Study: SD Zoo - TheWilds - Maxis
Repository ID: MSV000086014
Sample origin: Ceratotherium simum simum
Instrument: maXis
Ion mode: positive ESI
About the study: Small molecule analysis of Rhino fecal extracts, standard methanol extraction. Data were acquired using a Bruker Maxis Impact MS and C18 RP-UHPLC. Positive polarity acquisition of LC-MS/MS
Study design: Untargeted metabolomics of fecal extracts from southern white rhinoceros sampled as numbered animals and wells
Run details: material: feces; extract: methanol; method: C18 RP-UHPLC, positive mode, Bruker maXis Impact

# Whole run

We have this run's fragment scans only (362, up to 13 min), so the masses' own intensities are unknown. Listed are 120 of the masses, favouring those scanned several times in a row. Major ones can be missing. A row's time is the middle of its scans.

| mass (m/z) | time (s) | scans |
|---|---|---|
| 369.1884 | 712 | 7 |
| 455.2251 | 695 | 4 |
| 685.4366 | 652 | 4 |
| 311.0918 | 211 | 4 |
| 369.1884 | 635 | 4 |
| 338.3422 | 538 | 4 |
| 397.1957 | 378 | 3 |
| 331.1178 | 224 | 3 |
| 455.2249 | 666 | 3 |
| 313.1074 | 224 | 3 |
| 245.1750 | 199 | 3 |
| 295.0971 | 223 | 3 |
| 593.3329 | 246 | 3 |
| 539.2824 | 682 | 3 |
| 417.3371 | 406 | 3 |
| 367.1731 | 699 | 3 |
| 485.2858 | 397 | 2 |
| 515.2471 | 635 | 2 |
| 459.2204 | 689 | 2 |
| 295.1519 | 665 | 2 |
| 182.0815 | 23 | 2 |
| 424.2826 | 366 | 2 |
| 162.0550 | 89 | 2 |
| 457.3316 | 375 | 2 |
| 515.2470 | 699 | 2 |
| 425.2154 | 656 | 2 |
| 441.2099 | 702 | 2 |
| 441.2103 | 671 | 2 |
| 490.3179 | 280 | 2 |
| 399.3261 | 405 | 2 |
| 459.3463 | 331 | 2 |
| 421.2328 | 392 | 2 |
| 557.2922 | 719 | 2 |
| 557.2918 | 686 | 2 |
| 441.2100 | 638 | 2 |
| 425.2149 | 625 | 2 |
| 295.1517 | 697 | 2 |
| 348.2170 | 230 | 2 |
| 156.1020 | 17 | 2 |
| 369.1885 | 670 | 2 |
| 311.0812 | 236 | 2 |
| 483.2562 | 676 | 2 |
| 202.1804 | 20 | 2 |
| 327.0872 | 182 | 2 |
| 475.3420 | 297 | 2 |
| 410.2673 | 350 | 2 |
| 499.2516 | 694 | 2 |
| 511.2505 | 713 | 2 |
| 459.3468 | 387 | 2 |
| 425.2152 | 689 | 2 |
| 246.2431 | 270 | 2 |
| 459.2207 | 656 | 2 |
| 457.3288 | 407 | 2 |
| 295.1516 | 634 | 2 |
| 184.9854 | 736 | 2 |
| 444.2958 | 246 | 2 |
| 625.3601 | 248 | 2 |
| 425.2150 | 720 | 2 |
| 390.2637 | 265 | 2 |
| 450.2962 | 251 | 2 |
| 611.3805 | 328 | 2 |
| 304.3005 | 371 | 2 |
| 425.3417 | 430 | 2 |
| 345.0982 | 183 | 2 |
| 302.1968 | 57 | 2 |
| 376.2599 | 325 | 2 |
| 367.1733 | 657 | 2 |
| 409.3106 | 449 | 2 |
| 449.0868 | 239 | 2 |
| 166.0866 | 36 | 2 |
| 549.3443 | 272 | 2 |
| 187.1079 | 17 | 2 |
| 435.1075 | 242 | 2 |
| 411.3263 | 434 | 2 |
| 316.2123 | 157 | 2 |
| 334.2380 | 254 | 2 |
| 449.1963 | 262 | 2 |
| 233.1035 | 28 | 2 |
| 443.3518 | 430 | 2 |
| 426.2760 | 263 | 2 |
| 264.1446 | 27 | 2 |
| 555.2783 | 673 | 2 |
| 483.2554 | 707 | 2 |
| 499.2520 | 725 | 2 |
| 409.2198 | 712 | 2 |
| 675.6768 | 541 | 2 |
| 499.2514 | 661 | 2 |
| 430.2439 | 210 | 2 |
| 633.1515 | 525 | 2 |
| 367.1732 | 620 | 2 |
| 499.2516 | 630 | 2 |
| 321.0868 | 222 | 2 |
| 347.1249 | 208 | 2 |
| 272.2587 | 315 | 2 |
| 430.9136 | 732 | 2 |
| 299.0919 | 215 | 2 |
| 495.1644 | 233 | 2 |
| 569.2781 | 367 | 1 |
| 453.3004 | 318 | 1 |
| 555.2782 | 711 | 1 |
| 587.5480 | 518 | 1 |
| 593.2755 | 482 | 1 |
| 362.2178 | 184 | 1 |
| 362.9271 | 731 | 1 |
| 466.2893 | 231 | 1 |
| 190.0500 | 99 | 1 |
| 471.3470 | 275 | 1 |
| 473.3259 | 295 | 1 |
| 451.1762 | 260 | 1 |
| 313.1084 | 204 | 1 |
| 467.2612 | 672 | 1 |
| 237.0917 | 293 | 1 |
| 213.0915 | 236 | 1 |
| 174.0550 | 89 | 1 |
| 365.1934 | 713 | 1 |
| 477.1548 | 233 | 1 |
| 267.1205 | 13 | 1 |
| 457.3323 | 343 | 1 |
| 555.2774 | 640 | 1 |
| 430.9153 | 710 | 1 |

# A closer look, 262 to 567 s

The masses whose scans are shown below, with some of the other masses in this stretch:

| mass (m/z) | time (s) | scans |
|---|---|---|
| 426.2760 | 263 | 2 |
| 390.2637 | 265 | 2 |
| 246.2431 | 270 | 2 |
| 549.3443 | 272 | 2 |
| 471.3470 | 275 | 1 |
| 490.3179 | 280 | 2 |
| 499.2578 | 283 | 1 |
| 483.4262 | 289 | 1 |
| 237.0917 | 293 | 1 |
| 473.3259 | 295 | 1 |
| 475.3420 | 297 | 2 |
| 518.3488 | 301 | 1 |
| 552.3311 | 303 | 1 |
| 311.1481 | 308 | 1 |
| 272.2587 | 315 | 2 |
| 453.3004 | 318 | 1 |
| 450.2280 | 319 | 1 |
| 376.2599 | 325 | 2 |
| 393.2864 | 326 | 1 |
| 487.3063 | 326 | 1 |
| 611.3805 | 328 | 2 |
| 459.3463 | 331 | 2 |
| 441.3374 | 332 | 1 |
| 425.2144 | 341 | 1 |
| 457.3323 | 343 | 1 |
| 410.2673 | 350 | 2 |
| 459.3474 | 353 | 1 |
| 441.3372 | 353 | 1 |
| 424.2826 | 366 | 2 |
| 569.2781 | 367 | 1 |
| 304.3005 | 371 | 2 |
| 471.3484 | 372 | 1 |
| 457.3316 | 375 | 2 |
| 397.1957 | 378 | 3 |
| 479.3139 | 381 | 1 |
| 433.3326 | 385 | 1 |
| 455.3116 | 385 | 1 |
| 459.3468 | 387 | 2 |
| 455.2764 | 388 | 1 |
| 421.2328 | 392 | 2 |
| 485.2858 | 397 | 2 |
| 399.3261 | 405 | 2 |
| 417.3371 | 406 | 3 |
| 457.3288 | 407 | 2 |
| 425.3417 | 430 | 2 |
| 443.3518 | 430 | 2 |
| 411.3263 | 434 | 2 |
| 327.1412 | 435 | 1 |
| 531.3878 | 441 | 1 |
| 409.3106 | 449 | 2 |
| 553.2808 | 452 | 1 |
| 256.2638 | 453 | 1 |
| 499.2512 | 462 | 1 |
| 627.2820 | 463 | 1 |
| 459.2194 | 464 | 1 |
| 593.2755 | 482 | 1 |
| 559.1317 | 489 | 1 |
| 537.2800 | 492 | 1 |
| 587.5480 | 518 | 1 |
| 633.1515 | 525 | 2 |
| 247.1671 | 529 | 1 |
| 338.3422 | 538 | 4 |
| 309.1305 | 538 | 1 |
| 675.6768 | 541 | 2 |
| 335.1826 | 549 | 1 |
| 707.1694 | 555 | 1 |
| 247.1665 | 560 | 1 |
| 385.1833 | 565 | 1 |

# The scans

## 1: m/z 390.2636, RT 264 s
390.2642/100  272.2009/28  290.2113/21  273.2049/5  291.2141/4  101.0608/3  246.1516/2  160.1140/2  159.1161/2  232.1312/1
Ion formula probably C23H36NO4+. This scan alone may not settle the call. Estimated probability 0.77.
Annotated peaks:
101.0608: C5H9O2+
272.2009: C18H26NO+
290.2113: C18H28NO2+
390.2642: C23H36NO4+ precursor

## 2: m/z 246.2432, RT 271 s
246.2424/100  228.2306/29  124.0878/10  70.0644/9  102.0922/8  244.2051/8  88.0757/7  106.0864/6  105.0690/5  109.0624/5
The ion is C14H32NO2+. This scan alone may not settle the call.

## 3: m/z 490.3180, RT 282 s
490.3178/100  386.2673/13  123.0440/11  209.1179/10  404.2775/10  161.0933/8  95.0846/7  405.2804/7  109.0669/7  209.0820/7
Ion formula probably C28H44NO6+. This scan alone may not settle the call.

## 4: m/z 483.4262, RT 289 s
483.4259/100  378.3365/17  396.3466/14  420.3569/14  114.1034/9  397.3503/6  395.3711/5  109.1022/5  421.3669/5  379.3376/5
No annotation.

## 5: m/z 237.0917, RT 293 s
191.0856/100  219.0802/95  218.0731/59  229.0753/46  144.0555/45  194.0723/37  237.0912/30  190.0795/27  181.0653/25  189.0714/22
Losses from the precursor: H2O to 219.0802, CH2O2 to 191.0856. Candidate ion formulas, none certain: C16H13O2+ 0.93. Under C16H13O2+: fragment formulas: 219.0802 C16H11O+, 191.0856 C15H11+, 181.0653 C13H9O+.

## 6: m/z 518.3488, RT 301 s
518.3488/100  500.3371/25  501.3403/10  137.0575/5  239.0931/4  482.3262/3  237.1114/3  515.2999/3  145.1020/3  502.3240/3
Ion formula probably C30H48NO6+.

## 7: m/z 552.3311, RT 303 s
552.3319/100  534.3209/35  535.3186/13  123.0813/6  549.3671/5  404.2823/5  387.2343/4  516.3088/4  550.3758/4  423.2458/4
Ion formula probably C33H46NO6+. This scan alone may not settle the call. Estimated probability 0.81.
Annotated peaks:
123.0813: C8H11O+
387.2343: C27H31O2+
534.3209: C33H44NO5+ loss of H2O
552.3319: C33H46NO6+ precursor

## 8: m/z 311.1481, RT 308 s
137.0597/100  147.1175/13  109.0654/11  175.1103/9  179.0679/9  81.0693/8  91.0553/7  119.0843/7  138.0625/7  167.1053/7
Fragments with one fitting formula: 147.1175 C11H15+, 109.0654 C7H9O+.

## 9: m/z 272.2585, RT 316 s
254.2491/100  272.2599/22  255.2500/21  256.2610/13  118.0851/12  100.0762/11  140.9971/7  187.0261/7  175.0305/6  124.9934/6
Ion formula probably C16H34NO2+. This ion alone may not settle the call. Estimated probability 0.82.
Annotated peaks:
100.0762: C5H10NO+
254.2491: C16H32NO+ loss of H2O
272.2599: C16H34NO2+ precursor

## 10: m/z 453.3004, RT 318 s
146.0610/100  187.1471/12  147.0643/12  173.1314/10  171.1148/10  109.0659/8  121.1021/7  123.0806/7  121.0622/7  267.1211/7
Fragments with one fitting formula: 123.0806 C8H11O+, 121.1021 C9H13+.

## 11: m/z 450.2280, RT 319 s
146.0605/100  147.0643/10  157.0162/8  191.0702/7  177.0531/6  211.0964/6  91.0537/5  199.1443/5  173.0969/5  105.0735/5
Ion formula probably C27H32NO5+. Estimated probability 0.55.
Annotated peaks:
91.0537: C7H7+
146.0605: C9H8NO+
173.0969: C12H13O+
191.0702: C11H11O3+
211.0964: C11H15O4+

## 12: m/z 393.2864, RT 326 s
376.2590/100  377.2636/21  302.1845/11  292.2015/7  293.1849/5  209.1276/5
Tentatively CC(C)(C)C(=O)Nc1cc(NC(=O)C(C)(C)C)cc(NC(=O)C(C)(C)C)c1 (C21H33N3O3, [M+NH4]+). Estimated probability 0.66. Class: Benzene and substituted derivatives.
Annotated peaks:
292.2015: C16H26N3O2+
376.2590: C21H34N3O3+ loss of NH3
Chance of each structure for C21H33N3O3 [M+NH4]+:
CC(C)(C)C(=O)Nc1cc(NC(=O)C(C)(C)C)cc(NC(=O)C(C)(C)C)c1, p=66%
N-[3,5-bis(2-methylbutanoylamino)phenyl]-2-methylbutanamide, CCC(C)C(=O)Nc1cc(NC(=O)C(C)CC)cc(NC(=O)C(C)CC)c1, p=5%
not listed, p=29%

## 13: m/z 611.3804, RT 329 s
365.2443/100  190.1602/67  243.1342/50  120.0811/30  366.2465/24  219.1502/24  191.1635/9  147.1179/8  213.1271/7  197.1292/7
Fragments with one fitting formula: 120.0811 C8H10N+. Often a marker: 120.0811 (phenylalanine immonium); isomers are possible.

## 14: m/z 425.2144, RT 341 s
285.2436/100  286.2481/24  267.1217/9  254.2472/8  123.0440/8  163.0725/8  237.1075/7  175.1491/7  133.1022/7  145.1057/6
Fragments with one fitting formula: 133.1022 C10H13+.

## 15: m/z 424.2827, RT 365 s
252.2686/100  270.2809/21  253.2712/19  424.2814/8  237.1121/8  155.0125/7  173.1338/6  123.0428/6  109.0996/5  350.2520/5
Ion formula probably C20H43NO6P+. This scan alone may not settle the call. Estimated probability 0.75.
Annotated peaks:
173.1338: C13H17+
252.2686: C17H34N+
424.2814: C20H43NO6P+ precursor

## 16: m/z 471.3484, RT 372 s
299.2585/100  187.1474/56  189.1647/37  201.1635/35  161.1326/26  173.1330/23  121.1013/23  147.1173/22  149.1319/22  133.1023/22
Ion formula probably C30H47O4+. This scan alone may not settle the call. Estimated probability 0.69.
Annotated peaks:
121.1013: C9H13+
133.1023: C10H13+
147.1173: C11H15+
149.1319: C11H17+
161.1326: C12H17+
173.1330: C13H17+
189.1647: C14H21+
201.1635: C15H21+
299.2585: C18H35O3+

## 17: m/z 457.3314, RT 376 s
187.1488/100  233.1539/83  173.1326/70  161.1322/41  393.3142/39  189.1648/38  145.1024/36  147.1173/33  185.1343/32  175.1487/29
Ion C29H45O4+, likely [M+H]+ of C29H44O4; structure open. Estimated probability 0.84.
Annotated peaks:
145.1024: C11H13+
147.1173: C11H15+
161.1322: C12H17+
173.1326: C13H17+
175.1487: C13H19+
187.1488: C14H19+
189.1648: C14H21+
233.1539: C15H21O2+
Chance of each structure for C29H44O4 [M+H]+:
30-Norhederagenin, C=C1CCC2(C(=O)O)CCC3(C)C(=CCC4C5(C)CCC(O)C(C)(CO)C5CCC43C)C2C1, p=19%
CC1CCCC2(C(=O)O)CCC3(C)C(=CCC4C5(C)CC(O)C(=O)C(C)(C)C5CCC43C)C12, p=4%
not listed, p=77%

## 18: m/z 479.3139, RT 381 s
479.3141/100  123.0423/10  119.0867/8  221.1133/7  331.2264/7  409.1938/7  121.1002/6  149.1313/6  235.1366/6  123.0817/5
The ion is C29H44NaO4+. This ion alone may not settle the call.

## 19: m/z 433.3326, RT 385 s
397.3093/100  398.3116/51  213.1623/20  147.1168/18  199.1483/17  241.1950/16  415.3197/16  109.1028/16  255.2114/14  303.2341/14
The ion is C27H45O4+.

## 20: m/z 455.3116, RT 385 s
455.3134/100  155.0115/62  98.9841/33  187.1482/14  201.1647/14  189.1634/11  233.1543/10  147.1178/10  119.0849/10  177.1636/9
Ion formula probably C27H44NaO4+. This scan alone may not settle the call. Estimated probability 0.58.
Annotated peaks:
119.0849: C9H11+
147.1178: C11H15+
177.1636: C13H21+
187.1482: C14H19+
189.1634: C14H21+
201.1647: C15H21+
233.1543: C15H21O2+
455.3134: C27H44NaO4+ precursor
Chance of each structure for C27H44O4 [M+Na]+:
Calcitetrol, C=C1C(=CC=C2CCCC3(C)C2CCC3C(C)CCC(O)C(C)(C)O)CC(O)CC1O, p=12%
not listed, p=88%

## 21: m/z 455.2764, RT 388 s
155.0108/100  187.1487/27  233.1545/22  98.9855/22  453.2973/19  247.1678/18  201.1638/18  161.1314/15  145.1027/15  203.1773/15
Ion formula probably C26H40NaO5+. This scan alone may not settle the call. Estimated probability 0.76.
Annotated peaks:
187.1487: C14H19+
201.1638: C15H21+
233.1545: C15H21O2+
247.1678: C14H24NaO2+

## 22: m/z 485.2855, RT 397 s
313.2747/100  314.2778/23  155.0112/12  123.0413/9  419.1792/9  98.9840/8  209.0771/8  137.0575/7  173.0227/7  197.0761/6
Ion formula probably C22H46O9P+. This scan alone may not settle the call. Estimated probability 0.59.
Annotated peaks:
98.9840: H4O4P+
155.0112: C3H8O5P+
313.2747: C19H37O3+

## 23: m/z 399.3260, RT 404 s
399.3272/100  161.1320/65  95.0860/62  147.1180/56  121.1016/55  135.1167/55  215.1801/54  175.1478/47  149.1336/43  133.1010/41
Ion C27H43O2+, likely [M+H-2H2O]+ of C27H46O4; structure open. Estimated probability 0.74. Class: Steroids and steroid derivatives.
Annotated peaks:
95.0860: C7H11+
121.1016: C9H13+
133.1010: C10H13+
135.1167: C10H15+
147.1180: C11H15+
149.1336: C11H17+
161.1320: C12H17+
175.1478: C13H19+
215.1801: C16H23+
399.3272: C27H43O2+ precursor
Chance of each structure:
3beta,7beta-Dihydroxy-5beta-cholestan-26-oic acid, CC(CCCC(C)C1CCC2C3C(O)CC4CC(O)CCC4(C)C3CCC12C)C(=O)O as [M+H-2H2O]+, p=21%
3-hydroxy-5-cholestenoic acid, CC(CCCC(C)C1CCC2C3CC=C4CC(O)CCC4(C)C3CCC12C)C(=O)O as [M+H-H2O]+, p=20%
not listed, p=59%

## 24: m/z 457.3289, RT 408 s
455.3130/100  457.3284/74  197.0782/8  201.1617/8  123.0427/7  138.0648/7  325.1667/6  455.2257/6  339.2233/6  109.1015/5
Ion formula probably C27H46NaO4+. This scan alone may not settle the call.

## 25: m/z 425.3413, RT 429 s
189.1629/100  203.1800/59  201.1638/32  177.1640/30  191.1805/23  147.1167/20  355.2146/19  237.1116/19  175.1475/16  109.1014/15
The ion is C29H45O2+. Estimated probability 1.00. Class: Prenol lipids.
Annotated peaks:
109.1014: C8H13+
147.1167: C11H15+
177.1640: C13H21+
191.1805: C14H23+
201.1638: C15H21+
203.1800: C15H23+

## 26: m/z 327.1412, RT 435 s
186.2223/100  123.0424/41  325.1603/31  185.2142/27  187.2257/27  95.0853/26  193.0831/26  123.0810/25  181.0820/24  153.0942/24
Fragments with one fitting formula: 123.0810 C8H11O+, 95.0853 C7H11+.

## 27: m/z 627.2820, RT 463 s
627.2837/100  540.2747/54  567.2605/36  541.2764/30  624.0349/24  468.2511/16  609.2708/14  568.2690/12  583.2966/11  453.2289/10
Ion C35H39N4O7+, likely [M+H]+ of C35H38N4O7; structure open. Estimated probability 0.71.
Annotated peaks:
468.2511: C26H34N3O5+
540.2747: C34H38NO5+ loss of CHN3O2
567.2605: C33H35N4O5+ loss of C2H4O2
609.2708: C35H37N4O6+ loss of H2O
Chance of each structure for C35H38N4O7 [M+H]+:
CCC1c2cc3[nH]c4c(c3C)C(=O)C(O)(C(=O)OC)c4c3nc(cc4[nH]c(cc(n2)C1C)c(C(C)=O)c4C)C(C)C3CCC(=O)O, p=40%
not listed, p=60%

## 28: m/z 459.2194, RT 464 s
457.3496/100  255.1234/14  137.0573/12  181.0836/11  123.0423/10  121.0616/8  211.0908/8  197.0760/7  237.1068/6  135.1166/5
Reads as magnesium adduct ion (MgC16H38N3O8Cl+). This scan alone may not settle the call. Estimated probability 0.82.

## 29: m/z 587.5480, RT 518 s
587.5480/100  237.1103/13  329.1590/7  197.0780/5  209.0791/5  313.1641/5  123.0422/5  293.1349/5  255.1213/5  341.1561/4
Ion formula probably C36H72N2NaO2+. This ion alone may not settle the call.

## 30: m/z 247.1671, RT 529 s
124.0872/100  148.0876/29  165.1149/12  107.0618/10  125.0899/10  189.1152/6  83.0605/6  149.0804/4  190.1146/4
Ion formula probably C12H19N6+. Estimated probability 0.74.
Annotated peaks:
83.0605: C4H7N2+
124.0872: C6H10N3+
148.0876: C8H10N3+ loss of C4H9N3

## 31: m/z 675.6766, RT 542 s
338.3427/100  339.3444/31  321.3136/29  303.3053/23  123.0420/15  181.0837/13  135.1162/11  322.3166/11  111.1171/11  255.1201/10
Tentatively the lipid FA 22:1 amide (C22H43NO, [2M+H]+). This ion alone may not settle the call. Estimated probability 0.62.
Annotated peaks:
111.1171: C8H15+
135.1162: C10H15+
303.3053: C22H39+
338.3427: C22H44NO+

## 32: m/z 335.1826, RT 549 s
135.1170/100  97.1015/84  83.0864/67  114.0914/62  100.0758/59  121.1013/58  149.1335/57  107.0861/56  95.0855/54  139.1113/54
Fragments with one fitting formula: 135.1170 C10H15+, 121.1013 C9H13+, 114.0914 C6H12NO+, 107.0861 C8H11+, 100.0758 C5H10NO+, 97.1015 C7H13+, 95.0855 C7H11+.

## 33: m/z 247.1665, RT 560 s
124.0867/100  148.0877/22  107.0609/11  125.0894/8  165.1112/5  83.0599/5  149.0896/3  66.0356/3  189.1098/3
Ion formula probably C12H19N6+. Estimated probability 0.74.
Annotated peaks:
83.0599: C4H7N2+
107.0609: C6H7N2+
124.0867: C6H10N3+
148.0877: C8H10N3+ loss of C4H9N3

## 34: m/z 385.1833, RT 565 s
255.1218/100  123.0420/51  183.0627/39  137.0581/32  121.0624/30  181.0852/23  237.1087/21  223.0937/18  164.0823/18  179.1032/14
Ion formula probably C17H30NaO8+. Estimated probability 0.60.
Annotated peaks:
121.0624: C6H10NaO+
183.0627: C7H12NaO4+
223.0937: C10H16NaO4+
255.1218: C11H20NaO5+

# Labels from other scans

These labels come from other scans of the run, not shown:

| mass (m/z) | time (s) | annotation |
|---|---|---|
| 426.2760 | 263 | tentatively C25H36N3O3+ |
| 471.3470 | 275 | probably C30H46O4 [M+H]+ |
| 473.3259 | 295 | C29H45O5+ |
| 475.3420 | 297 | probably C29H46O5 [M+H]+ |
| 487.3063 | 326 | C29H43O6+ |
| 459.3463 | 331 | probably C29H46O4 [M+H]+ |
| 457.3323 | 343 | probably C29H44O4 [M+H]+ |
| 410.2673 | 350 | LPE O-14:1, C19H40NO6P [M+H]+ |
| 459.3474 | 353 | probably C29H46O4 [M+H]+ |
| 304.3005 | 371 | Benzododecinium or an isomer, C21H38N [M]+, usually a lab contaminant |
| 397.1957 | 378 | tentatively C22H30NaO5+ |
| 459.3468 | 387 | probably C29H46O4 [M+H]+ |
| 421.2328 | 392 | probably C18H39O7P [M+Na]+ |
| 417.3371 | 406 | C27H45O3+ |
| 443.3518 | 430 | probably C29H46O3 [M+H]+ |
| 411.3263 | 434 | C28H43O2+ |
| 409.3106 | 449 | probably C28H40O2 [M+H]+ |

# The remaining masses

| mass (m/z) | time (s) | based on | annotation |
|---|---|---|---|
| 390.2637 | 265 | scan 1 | tentatively C23H36NO4+ |
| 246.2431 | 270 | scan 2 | probably C14H32NO2+ |
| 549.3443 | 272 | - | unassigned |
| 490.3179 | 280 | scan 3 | tentatively C28H44NO6+ |
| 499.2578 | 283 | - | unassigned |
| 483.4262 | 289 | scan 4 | unassigned |
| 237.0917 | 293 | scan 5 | unassigned |
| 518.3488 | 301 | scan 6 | tentatively C30H48NO6+ |
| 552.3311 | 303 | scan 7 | tentatively C33H46NO6+ |
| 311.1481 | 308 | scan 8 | unassigned |
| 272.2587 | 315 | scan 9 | tentatively C16H34NO2+ |
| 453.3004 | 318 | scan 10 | unassigned |
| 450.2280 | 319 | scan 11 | tentatively C27H32NO5+ |
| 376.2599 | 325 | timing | probably [M+H]+ of the molecule that gives 393.2864 (C21H33N3O3), usually a lab contaminant |
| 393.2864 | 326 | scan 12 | tentatively CC(C)(C)C(=O)Nc1cc(NC(=O)C(C)(C)C)cc(NC(=O)C(C)(C)C)c1, C21H33N3O3 [M+NH4]+, usually a lab contaminant |
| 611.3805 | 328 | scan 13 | unassigned |
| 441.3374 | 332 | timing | probably [M+H-H2O]+ of the molecule that gives 459.3463 (C29H46O4) |
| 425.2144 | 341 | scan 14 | unassigned |
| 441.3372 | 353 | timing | probably [M+H-H2O]+ of the molecule that gives 459.3474 (C29H46O4) |
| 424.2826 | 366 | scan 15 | tentatively C20H43NO6P+ |
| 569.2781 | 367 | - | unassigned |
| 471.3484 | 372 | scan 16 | tentatively C30H47O4+ |
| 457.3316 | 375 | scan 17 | probably C29H44O4 [M+H]+ |
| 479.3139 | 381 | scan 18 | probably C29H44NaO4+ |
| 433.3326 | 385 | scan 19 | probably C27H45O4+ |
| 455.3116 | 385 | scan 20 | tentatively C27H44NaO4+ |
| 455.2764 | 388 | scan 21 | tentatively C26H40NaO5+ |
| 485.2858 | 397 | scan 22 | tentatively C22H46O9P+ |
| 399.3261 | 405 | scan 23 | probably C27H46O4 [M+H-2H2O]+ |
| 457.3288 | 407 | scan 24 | tentatively C27H46NaO4+ |
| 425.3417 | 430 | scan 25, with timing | probably [M+H-H2O]+ of the molecule that gives 443.3518 (C29H46O3) |
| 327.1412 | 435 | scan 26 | unassigned |
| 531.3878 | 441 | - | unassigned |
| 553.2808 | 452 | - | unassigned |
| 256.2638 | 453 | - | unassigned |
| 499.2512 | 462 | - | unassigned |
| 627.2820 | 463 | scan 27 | probably C35H38N4O7 [M+H]+ |
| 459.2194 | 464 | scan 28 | probably a magnesium adduct ion |
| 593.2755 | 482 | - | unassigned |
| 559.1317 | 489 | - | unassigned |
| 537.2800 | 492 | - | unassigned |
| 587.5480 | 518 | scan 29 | tentatively C36H72N2NaO2+ |
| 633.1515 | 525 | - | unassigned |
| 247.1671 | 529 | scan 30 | tentatively C12H19N6+ |
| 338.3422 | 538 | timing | probably [M+H]+ of the molecule that gives 675.6768 (tentatively FA 22:1 amide), usually a lab contaminant |
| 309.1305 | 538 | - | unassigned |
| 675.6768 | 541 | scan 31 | tentatively FA 22:1 amide, C22H43NO [2M+H]+, usually a lab contaminant |
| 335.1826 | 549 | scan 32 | unassigned |
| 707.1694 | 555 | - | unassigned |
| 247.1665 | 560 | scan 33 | tentatively C12H19N6+ |
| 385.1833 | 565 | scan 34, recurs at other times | tentatively C17H30NaO8+ (perhaps background, or a peak's tail) |

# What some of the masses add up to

- At 326 s, 2 masses probably come from one molecule, tentatively CC(C)(C)C(=O)Nc1cc(NC(=O)C(C)(C)C)cc(NC(=O)C(C)(C)C)c1 (C21H33N3O3), usually a lab contaminant: 393.2864 [M+NH4]+ and 376.2599 [M+H]+.
- At 331 s, 2 masses probably come from one molecule, C29H46O4: 459.3463 [M+H]+ and 441.3374 [M+H-H2O]+.
- At 353 s, 2 masses probably come from one molecule, C29H46O4: 459.3474 [M+H]+ and 441.3372 [M+H-H2O]+.
- At 430 s, 2 masses probably come from one molecule, C29H46O3: 443.3518 [M+H]+ and 425.3417 [M+H-H2O]+.
- At 541 s, 2 masses probably come from one molecule, tentatively FA 22:1 amide (C22H43NO), usually a lab contaminant: 675.6768 [2M+H]+ and 338.3422 [M+H]+.